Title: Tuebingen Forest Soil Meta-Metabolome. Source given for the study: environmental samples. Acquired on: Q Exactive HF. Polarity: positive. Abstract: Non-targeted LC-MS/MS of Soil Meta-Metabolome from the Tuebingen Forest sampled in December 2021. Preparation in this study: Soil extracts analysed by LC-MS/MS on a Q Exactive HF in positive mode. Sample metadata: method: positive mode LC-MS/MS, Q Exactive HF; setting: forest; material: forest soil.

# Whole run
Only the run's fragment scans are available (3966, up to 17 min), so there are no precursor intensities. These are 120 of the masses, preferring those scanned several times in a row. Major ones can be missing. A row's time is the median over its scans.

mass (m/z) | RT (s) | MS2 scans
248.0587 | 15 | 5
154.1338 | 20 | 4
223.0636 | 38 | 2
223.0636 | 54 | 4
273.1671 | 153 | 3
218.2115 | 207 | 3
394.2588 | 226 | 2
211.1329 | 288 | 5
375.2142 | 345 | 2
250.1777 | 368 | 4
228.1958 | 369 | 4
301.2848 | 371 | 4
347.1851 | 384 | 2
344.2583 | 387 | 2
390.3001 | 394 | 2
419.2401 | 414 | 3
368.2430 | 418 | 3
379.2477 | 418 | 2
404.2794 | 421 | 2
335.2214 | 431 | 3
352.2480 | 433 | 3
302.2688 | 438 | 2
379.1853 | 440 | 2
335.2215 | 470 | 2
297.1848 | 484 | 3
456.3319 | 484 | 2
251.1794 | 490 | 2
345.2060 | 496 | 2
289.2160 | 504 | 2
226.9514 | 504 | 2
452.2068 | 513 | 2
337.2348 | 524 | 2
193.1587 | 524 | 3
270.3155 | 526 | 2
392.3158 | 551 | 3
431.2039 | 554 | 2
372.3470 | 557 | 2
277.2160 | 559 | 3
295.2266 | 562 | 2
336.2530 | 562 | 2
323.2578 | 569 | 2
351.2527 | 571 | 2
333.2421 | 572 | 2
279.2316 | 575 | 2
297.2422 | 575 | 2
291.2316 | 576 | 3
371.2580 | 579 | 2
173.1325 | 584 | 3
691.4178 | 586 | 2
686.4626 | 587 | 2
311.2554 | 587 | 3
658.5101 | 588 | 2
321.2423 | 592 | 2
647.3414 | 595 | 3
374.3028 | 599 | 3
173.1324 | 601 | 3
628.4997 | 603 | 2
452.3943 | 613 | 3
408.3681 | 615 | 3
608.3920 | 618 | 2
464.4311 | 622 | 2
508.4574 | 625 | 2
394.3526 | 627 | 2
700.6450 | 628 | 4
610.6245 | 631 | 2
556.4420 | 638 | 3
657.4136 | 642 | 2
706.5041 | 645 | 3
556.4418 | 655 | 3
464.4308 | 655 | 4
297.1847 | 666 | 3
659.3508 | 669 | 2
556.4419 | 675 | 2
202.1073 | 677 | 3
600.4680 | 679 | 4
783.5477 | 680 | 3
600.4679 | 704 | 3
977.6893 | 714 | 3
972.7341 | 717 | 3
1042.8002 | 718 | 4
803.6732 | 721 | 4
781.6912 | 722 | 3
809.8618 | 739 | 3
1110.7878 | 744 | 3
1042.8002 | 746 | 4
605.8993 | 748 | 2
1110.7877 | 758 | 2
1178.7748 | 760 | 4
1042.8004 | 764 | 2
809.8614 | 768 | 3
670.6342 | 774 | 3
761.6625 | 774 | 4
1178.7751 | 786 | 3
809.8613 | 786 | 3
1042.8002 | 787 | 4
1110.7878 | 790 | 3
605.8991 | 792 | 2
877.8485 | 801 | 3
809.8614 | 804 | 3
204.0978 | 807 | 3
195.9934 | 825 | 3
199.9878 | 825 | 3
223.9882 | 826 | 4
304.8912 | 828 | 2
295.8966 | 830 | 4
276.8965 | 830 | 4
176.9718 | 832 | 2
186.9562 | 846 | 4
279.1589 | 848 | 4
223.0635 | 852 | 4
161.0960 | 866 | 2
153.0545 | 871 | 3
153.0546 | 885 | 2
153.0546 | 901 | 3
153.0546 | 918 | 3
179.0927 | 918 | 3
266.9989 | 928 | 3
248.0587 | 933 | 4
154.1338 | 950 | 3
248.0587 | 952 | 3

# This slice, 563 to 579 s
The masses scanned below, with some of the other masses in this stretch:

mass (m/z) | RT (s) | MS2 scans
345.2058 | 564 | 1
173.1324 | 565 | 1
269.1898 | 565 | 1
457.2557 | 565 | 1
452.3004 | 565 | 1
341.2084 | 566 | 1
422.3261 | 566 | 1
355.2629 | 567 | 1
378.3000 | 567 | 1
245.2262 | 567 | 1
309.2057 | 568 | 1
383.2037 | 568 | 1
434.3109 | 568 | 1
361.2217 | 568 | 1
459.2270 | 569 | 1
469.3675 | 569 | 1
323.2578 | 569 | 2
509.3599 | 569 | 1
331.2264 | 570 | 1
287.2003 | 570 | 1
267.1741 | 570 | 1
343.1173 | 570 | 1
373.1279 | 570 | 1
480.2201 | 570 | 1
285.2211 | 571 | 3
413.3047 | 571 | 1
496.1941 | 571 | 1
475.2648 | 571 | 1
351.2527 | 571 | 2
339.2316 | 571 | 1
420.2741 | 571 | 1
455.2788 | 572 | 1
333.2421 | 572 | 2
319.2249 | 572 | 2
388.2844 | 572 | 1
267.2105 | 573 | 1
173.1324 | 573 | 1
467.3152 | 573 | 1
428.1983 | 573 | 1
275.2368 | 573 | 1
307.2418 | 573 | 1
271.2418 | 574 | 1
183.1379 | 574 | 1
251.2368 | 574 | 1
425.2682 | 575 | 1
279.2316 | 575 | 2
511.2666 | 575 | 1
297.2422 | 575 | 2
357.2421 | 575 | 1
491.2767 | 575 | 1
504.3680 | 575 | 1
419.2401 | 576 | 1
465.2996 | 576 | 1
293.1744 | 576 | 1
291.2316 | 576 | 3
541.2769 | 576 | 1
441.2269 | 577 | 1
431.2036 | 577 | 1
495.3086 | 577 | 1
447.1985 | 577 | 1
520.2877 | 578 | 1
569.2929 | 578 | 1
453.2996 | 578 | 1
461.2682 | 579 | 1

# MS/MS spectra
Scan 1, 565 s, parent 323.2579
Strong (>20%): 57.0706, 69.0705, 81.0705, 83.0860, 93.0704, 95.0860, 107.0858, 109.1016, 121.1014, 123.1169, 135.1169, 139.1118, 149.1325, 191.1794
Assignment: Level 3: related to FA 18:2;O, with +C2H2 (+26.0157 Da). 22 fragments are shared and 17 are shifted. Ion C20H35O3+, neutral C20H34O3. Probably C2H2 more (two carbons and a double bond); the site is not known. The link is tentative.
Peak assignments: 149.1325 = C11H17+; 139.1118 = C9H15O+; 135.1169 = C10H15+; 123.1169 = C9H15+; 121.1014 = C9H13+; 109.1016 = C8H13+; 107.0858 = C8H11+; 95.0860 = C7H11+; 93.0704 = C7H9+; 83.0860 = C6H11+; 81.0705 = C6H9+; 69.0705 = C5H9+; 57.0706 = C4H9+

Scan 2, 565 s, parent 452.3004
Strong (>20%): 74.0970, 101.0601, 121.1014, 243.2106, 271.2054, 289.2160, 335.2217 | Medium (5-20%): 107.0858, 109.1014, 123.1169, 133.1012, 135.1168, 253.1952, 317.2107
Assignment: Ion formula C25H42NO6+; adduct and structure open.
Peak assignments: 335.2217 = C20H31O4+; 317.2107 = C20H29O3+; 289.2160 = C19H29O2+; 271.2054 = C19H27O+; 243.2106 = C18H27+; 135.1168 = C10H15+; 133.1012 = C10H13+; 123.1169 = C9H15+; 121.1014 = C9H13+; 109.1014 = C8H13+; 107.0858 = C8H11+; 101.0601 = C5H9O2+

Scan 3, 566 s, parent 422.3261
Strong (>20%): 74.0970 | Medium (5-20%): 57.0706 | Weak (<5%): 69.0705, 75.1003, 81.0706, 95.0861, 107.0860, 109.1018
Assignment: Ion formula C25H44NO4+; adduct and structure open.
Peak assignments: 57.0706 = C4H9+

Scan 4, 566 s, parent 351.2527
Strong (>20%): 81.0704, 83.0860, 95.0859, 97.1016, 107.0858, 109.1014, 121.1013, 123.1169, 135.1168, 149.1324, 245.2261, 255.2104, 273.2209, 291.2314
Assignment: Ion C21H35O4+, likely [M+H]+ of C21H34O4; structure open. Class: Prenol lipids.
Peak assignments: 291.2314 = C19H31O2+ loss of C2H4O2; 273.2209 = C19H29O+ loss of C2H6O3; 255.2104 = C19H27+; 245.2261 = C18H29+; 149.1324 = C11H17+; 135.1168 = C10H15+; 123.1169 = C9H15+; 121.1013 = C9H13+; 109.1014 = C8H13+; 107.0858 = C8H11+; 97.1016 = C7H13+; 95.0859 = C7H11+; 83.0860 = C6H11+; 81.0704 = C6H9+

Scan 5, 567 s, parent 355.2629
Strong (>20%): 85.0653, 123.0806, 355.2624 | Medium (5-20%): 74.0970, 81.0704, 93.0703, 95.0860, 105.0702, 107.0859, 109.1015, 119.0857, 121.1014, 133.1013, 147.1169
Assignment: Ion formula C24H35O2+; adduct and structure open. Class: Steroids and steroid derivatives.
Peak assignments: 355.2624 = C24H35O2+ precursor; 147.1169 = C11H15+; 133.1013 = C10H13+; 123.0806 = C8H11O+; 121.1014 = C9H13+; 119.0857 = C9H11+; 109.1015 = C8H13+; 107.0859 = C8H11+; 105.0702 = C8H9+; 95.0860 = C7H11+; 93.0703 = C7H9+; 85.0653 = C5H9O+; 81.0704 = C6H9+

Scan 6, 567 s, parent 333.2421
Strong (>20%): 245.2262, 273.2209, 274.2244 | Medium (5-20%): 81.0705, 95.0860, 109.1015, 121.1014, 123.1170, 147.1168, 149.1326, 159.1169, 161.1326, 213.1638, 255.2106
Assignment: Comes out with scan 4, and together they fit one molecule, C21H34O4, as [M+H]+ there and [M+H-H2O]+ here. That would make the ion C21H33O3+.
Peak assignments: 273.2209 = C19H29O+ loss of C2H4O2; 255.2106 = C19H27+ loss of C2H6O3; 245.2262 = C18H29+ loss of C3H4O3; 213.1638 = C16H21+; 161.1326 = C12H17+; 159.1169 = C12H15+; 149.1326 = C11H17+; 147.1168 = C11H15+; 123.1170 = C9H15+; 121.1014 = C9H13+; 109.1015 = C8H13+; 95.0860 = C7H11+; 81.0705 = C6H9+

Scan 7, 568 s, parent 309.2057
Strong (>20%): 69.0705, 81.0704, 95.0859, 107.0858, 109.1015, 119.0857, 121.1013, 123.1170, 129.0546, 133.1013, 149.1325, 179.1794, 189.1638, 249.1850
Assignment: Ion C18H29O4+, likely [M+H]+ of C18H28O4; structure open.
Peak assignments: 249.1850 = C16H25O2+ loss of C2H4O2; 189.1638 = C14H21+; 179.1794 = C13H23+; 149.1325 = C11H17+; 133.1013 = C10H13+; 129.0546 = C6H9O3+; 123.1170 = C9H15+; 121.1013 = C9H13+; 119.0857 = C9H11+; 109.1015 = C8H13+; 107.0858 = C8H11+; 95.0859 = C7H11+; 81.0704 = C6H9+; 69.0705 = C5H9+

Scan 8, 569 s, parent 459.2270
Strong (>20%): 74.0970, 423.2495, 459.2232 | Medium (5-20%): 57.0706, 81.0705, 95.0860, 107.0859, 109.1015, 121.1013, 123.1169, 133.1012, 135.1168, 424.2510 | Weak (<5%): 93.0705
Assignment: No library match. No confident formula. Low-mass fragments fit 135.1168 C10H15+, 133.1012 C10H13+, 123.1169 C9H15+, 121.1013 C9H13+, 109.1015 C8H13+, 107.0859 C8H11+, 95.0860 C7H11+, 93.0705 C7H9+, 81.0705 C6H9+, 74.0970 C4H12N+.

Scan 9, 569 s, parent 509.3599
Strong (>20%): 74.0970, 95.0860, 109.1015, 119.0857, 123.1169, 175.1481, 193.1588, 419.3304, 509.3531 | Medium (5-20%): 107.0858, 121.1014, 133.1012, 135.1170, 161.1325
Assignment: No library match. No confident formula. Low-mass fragments fit 161.1325 C12H17+, 135.1170 C10H15+, 133.1012 C10H13+, 123.1169 C9H15+, 121.1014 C9H13+, 119.0857 C9H11+, 109.1015 C8H13+, 107.0858 C8H11+, 95.0860 C7H11+.

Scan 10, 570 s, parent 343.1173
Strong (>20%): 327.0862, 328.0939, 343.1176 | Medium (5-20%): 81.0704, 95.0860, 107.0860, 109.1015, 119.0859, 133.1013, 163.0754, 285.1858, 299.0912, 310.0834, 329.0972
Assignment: Ion C19H19O6+, likely [M+H]+ of C19H18O6; structure open.
Peak assignments: 343.1176 = C19H19O6+ precursor; 328.0939 = C18H16O6+•; 327.0862 = C18H15O6+ loss of CH4; 310.0834 = C18H14O5+•; 299.0912 = C17H15O5+ loss of C2H4O; 163.0754 = C10H11O2+; 133.1013 = C10H13+; 119.0859 = C9H11+; 109.1015 = C8H13+; 107.0860 = C8H11+; 95.0860 = C7H11+; 81.0704 = C6H9+

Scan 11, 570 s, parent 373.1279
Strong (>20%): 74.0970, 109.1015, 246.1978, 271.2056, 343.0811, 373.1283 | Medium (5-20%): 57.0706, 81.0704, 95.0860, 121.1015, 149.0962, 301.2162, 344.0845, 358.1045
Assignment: Ion C20H21O7+, likely [M+H]+ of C20H20O7; structure open.

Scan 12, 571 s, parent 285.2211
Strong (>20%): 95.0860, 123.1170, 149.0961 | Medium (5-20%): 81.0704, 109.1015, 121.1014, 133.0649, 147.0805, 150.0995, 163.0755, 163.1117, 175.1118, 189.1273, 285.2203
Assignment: Ion formula C20H29O+; adduct and structure open.
Peak assignments: 285.2203 = C20H29O+ precursor; 189.1273 = C13H17O+ loss of C7H12; 175.1118 = C12H15O+; 163.1117 = C11H15O+; 149.0961 = C10H13O+; 147.0805 = C10H11O+; 133.0649 = C9H9O+; 123.1170 = C9H15+; 121.1014 = C9H13+; 109.1015 = C8H13+; 95.0860 = C7H11+; 81.0704 = C6H9+

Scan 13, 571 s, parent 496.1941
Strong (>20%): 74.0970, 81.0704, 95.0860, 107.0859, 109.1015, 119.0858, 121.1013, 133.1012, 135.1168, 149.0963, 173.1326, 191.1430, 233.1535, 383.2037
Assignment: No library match. Tentative formulas, best first: C25H31NNaO8+, score 0.23. Low-mass fragments fit 173.1326 C13H17+, 149.0963 C10H13O+, 135.1168 C10H15+, 133.1012 C10H13+, 121.1013 C9H13+, 119.0858 C9H11+, 109.1015 C8H13+, 107.0859 C8H11+, 95.0860 C7H11+, 81.0704 C6H9+, 74.0970 C4H12N+.

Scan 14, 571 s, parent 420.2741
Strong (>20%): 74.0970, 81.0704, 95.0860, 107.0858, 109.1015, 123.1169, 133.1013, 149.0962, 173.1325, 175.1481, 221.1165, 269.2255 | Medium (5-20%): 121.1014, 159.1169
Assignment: Ion formula C24H38NO5+; adduct and structure open.
Peak assignments: 175.1481 = C13H19+; 173.1325 = C13H17+; 159.1169 = C12H15+; 149.0962 = C10H13O+; 133.1013 = C10H13+; 123.1169 = C9H15+; 121.1014 = C9H13+; 109.1015 = C8H13+; 107.0858 = C8H11+; 95.0860 = C7H11+; 81.0704 = C6H9+

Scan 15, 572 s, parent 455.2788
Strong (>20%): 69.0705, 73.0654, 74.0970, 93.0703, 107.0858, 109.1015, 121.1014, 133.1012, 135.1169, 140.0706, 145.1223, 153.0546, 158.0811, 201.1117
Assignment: Ion formula probably C28H39O5+.
Peak assignments: 201.1117 = C10H17O4+; 153.0546 = C8H9O3+; 145.1223 = C8H17O2+; 135.1169 = C10H15+; 133.1012 = C10H13+; 121.1014 = C9H13+; 109.1015 = C8H13+; 107.0858 = C8H11+; 93.0703 = C7H9+; 73.0654 = C4H9O+; 69.0705 = C5H9+

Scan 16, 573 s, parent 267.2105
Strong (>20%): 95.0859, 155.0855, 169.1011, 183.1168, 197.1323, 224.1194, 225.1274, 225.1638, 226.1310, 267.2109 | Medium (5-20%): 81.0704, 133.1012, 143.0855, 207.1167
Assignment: Ion formula C20H27+; adduct and structure open.
Peak assignments: 267.2109 = C20H27+ precursor; 225.1638 = C17H21+ loss of C3H6; 197.1323 = C15H17+ loss of C5H10; 183.1168 = C14H15+ loss of C6H12; 169.1011 = C13H13+ loss of C7H14; 155.0855 = C12H11+; 143.0855 = C11H11+; 133.1012 = C10H13+; 95.0859 = C7H11+; 81.0704 = C6H9+

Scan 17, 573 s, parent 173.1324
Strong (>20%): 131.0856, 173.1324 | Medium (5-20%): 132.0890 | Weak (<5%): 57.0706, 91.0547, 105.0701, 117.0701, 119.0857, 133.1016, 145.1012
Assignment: Ion formula C13H17+; adduct and structure open.
Peak assignments: 173.1324 = C13H17+ precursor; 131.0856 = C10H11+ loss of C3H6; 119.0857 = C9H11+ loss of C4H6

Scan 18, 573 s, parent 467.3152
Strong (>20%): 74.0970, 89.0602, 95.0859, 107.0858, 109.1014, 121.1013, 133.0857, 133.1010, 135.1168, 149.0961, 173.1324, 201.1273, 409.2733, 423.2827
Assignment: Ion formula C30H43O4+; adduct and structure open. Class: Prenol lipids.
Peak assignments: 409.2733 = C27H37O3+ loss of C3H6O; 201.1273 = C14H17O+; 173.1324 = C13H17+; 149.0961 = C10H13O+; 135.1168 = C10H15+; 133.1010 = C10H13+; 121.1013 = C9H13+; 109.1014 = C8H13+; 107.0858 = C8H11+; 95.0859 = C7H11+

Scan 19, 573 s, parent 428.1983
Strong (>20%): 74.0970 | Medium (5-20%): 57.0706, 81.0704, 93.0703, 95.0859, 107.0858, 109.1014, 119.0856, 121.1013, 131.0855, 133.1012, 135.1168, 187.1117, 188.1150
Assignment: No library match. Tentative formulas, best first: C24H31NO4P+, score 0.69; C25H31ClNO3+, score 0.09. The first would be C24H30NO4P as [M+H]+. Assuming C24H31NO4P+: assigned product ions: 187.1117 C13H15O+, 135.1168 C10H15+, 133.1012 C10H13+, 131.0855 C10H11+, 121.1013 C9H13+, 119.0856 C9H11+, 109.1014 C8H13+, 107.0858 C8H11+, 95.0859 C7H11+, 93.0703 C7H9+, 81.0704 C6H9+, 74.0970 C4H12N+, 57.0706 C4H9+.

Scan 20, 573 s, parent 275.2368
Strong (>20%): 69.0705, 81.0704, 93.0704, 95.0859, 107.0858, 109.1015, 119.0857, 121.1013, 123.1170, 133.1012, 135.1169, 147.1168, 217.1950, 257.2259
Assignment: Ion formula C19H31O+; adduct and structure open.
Peak assignments: 257.2259 = C19H29+ loss of H2O; 217.1950 = C16H25+ loss of C3H6O; 147.1168 = C11H15+; 135.1169 = C10H15+; 133.1012 = C10H13+; 123.1170 = C9H15+; 121.1013 = C9H13+; 119.0857 = C9H11+; 109.1015 = C8H13+; 107.0858 = C8H11+; 95.0859 = C7H11+; 93.0704 = C7H9+; 81.0704 = C6H9+; 69.0705 = C5H9+

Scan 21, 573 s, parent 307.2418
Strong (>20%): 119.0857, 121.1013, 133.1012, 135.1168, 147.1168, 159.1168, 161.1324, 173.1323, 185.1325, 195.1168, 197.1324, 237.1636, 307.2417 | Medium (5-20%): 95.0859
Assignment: Ion formula probably C23H31+. Another ion of the same compound would help confirm this.
Peak assignments: 307.2417 = C23H31+ precursor; 237.1636 = C18H21+ loss of C5H10; 197.1324 = C15H17+; 195.1168 = C15H15+; 185.1325 = C14H17+; 173.1323 = C13H17+; 161.1324 = C12H17+; 159.1168 = C12H15+; 147.1168 = C11H15+; 135.1168 = C10H15+; 133.1012 = C10H13+; 121.1013 = C9H13+; 119.0857 = C9H11+; 95.0859 = C7H11+

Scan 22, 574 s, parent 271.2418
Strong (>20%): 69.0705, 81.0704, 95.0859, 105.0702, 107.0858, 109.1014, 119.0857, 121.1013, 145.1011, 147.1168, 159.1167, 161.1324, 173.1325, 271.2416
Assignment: Ion formula C20H31+; adduct and structure open.
Peak assignments: 271.2416 = C20H31+ precursor; 173.1325 = C13H17+ loss of C7H14; 161.1324 = C12H17+; 159.1167 = C12H15+; 147.1168 = C11H15+; 145.1011 = C11H13+; 121.1013 = C9H13+; 119.0857 = C9H11+; 109.1014 = C8H13+; 107.0858 = C8H11+; 105.0702 = C8H9+; 95.0859 = C7H11+; 81.0704 = C6H9+; 69.0705 = C5H9+

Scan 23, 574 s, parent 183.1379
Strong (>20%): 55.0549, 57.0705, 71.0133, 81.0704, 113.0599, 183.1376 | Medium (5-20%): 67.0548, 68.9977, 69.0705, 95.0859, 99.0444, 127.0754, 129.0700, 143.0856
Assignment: Ion C11H19O2+, likely [M+H]+ of C11H18O2; structure open.
Peak assignments: 183.1376 = C11H19O2+ precursor; 127.0754 = C7H11O2+ loss of C4H8; 113.0599 = C6H9O2+ loss of C5H10; 99.0444 = C5H7O2+ loss of C6H12; 95.0859 = C7H11+ loss of C4H8O2; 81.0704 = C6H9+; 71.0133 = C3H3O2+; 69.0705 = C5H9+; 68.9977 = C3HO2+; 67.0548 = C5H7+; 57.0705 = C4H9+; 55.0549 = C4H7+
Chance of each structure for C11H18O2 [M+H]+: 2-hexyl-2,3-dihydropyran-4-one, CCCCCCC1CC(=O)C=CO1 0.18; 4-hexyl-3-hydroxycyclopent-2-en-1-one, CCCCCCC1CC(=O)C=C1O 0.04; 3-methyl-2-pentyl-2,3-dihydropyran-4-one, CCCCCC1OC=CC(=O)C1C 0.04; 2-methyl-2-pentyl-3H-pyran-4-one, CCCCCC1(C)CC(=O)C=CO1 0.04; other 0.70

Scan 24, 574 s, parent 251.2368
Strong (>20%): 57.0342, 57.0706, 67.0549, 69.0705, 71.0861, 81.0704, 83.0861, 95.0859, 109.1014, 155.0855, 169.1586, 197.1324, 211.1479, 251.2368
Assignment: Ion C17H31O+, likely [M+H]+ of C17H30O; structure open. Class: Organooxygen compounds.
Peak assignments: 251.2368 = C17H31O+ precursor; 169.1586 = C11H21O+ loss of C6H10; 109.1014 = C8H13+; 95.0859 = C7H11+; 83.0861 = C6H11+; 81.0704 = C6H9+; 71.0861 = C5H11+; 69.0705 = C5H9+; 67.0549 = C5H7+; 57.0706 = C4H9+; 57.0342 = C3H5O+
Chance of each structure for C17H30O [M+H]+: CCCCCCCCC(=O)C=CC1CCCCC1 (in silico) 0.11; other 0.89

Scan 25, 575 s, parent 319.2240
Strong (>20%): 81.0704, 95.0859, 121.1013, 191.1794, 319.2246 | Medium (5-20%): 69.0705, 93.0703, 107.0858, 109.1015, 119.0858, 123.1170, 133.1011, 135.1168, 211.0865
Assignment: Ion formula probably C18H32NaO3+. Another ion of the same compound would help confirm this.
Peak assignments: 319.2246 = C18H32NaO3+ precursor; 191.1794 = C14H23+; 135.1168 = C10H15+; 133.1011 = C10H13+; 123.1170 = C9H15+; 121.1013 = C9H13+; 119.0858 = C9H11+; 109.1015 = C8H13+; 107.0858 = C8H11+; 95.0859 = C7H11+; 93.0703 = C7H9+; 81.0704 = C6H9+; 69.0705 = C5H9+

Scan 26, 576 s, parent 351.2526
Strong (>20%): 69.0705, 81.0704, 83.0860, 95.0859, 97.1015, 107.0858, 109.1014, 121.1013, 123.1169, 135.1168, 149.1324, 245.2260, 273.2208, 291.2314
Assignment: Ion C21H35O4+, likely [M+H]+ of C21H34O4; structure open. Class: Prenol lipids.
Peak assignments: 291.2314 = C19H31O2+ loss of C2H4O2; 273.2208 = C19H29O+ loss of C2H6O3; 245.2260 = C18H29+; 149.1324 = C11H17+; 135.1168 = C10H15+; 123.1169 = C9H15+; 121.1013 = C9H13+; 109.1014 = C8H13+; 107.0858 = C8H11+; 97.1015 = C7H13+; 95.0859 = C7H11+; 83.0860 = C6H11+; 81.0704 = C6H9+; 69.0705 = C5H9+

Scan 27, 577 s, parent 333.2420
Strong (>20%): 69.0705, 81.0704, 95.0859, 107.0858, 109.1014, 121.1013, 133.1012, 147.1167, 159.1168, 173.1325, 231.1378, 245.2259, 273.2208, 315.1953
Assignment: Appears at about the same time as scan 4, and together they fit one molecule, C21H34O4, as [M+H]+ there and [M+H-H2O]+ here. So this ion is probably C21H33O3+.
Peak assignments: 273.2208 = C19H29O+ loss of C2H4O2; 245.2259 = C18H29+ loss of C3H4O3; 231.1378 = C15H19O2+; 173.1325 = C13H17+; 159.1168 = C12H15+; 147.1167 = C11H15+; 133.1012 = C10H13+; 121.1013 = C9H13+; 109.1014 = C8H13+; 107.0858 = C8H11+; 95.0859 = C7H11+; 81.0704 = C6H9+; 69.0705 = C5H9+

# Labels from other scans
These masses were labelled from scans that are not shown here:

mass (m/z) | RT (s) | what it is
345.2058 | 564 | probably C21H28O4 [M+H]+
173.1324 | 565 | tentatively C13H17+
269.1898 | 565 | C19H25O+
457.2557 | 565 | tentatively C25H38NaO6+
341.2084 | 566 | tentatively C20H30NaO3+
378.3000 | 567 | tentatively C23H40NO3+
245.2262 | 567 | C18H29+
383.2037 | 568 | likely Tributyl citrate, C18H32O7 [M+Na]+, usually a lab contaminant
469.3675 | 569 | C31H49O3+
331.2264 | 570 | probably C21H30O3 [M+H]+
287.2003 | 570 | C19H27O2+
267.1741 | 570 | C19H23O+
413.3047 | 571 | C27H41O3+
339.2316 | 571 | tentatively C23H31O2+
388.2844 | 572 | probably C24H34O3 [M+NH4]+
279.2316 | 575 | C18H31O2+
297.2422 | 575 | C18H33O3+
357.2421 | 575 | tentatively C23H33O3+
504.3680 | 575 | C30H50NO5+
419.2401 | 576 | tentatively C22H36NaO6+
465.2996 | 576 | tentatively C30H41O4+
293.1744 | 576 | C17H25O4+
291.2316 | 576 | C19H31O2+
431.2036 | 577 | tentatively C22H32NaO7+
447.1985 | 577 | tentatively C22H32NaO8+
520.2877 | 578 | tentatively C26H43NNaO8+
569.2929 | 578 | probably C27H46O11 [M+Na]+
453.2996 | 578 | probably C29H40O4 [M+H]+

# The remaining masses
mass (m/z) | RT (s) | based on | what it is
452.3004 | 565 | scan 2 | C25H42NO6+
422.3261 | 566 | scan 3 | C25H44NO4+
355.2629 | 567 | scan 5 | C24H35O2+
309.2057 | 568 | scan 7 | probably C18H28O4 [M+H]+
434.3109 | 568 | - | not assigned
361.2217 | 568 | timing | probably [M+H]+ of the molecule that gives 383.2037 (likely Tributyl citrate), usually a lab contaminant
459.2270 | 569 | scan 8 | not assigned
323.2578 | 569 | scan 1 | C20H35O3+
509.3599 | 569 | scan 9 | not assigned
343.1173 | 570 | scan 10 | probably C19H18O6 [M+H]+
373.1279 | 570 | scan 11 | probably C20H20O7 [M+H]+
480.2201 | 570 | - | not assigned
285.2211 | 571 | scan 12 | C20H29O+
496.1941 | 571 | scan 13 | not assigned
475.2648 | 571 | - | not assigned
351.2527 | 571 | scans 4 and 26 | probably C21H34O4 [M+H]+
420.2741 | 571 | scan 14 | C24H38NO5+
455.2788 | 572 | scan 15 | tentatively C28H39O5+
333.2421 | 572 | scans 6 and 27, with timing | probably [M+H-H2O]+ of the molecule that gives 351.2527 (C21H34O4)
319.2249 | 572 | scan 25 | tentatively C18H32NaO3+
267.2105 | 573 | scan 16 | C20H27+
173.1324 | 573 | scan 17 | C13H17+
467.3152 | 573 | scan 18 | C30H43O4+
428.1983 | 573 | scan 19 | not assigned
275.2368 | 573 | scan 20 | C19H31O+
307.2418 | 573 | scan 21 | tentatively C23H31+
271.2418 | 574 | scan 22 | C20H31+
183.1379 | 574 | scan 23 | probably C11H18O2 [M+H]+
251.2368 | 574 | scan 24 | probably C17H30O [M+H]+
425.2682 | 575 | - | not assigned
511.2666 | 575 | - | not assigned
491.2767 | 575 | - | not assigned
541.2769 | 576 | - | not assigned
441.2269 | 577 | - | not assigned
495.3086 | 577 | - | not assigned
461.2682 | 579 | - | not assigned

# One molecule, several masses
- At 568 s, 2 masses probably come from one molecule, likely Tributyl citrate (C18H32O7), usually a lab contaminant: 383.2037 [M+Na]+ and 361.2217 [M+H]+.
- At 571 s, 2 masses probably come from one molecule, C21H34O4: 351.2527 [M+H]+ and 333.2421 [M+H-H2O]+.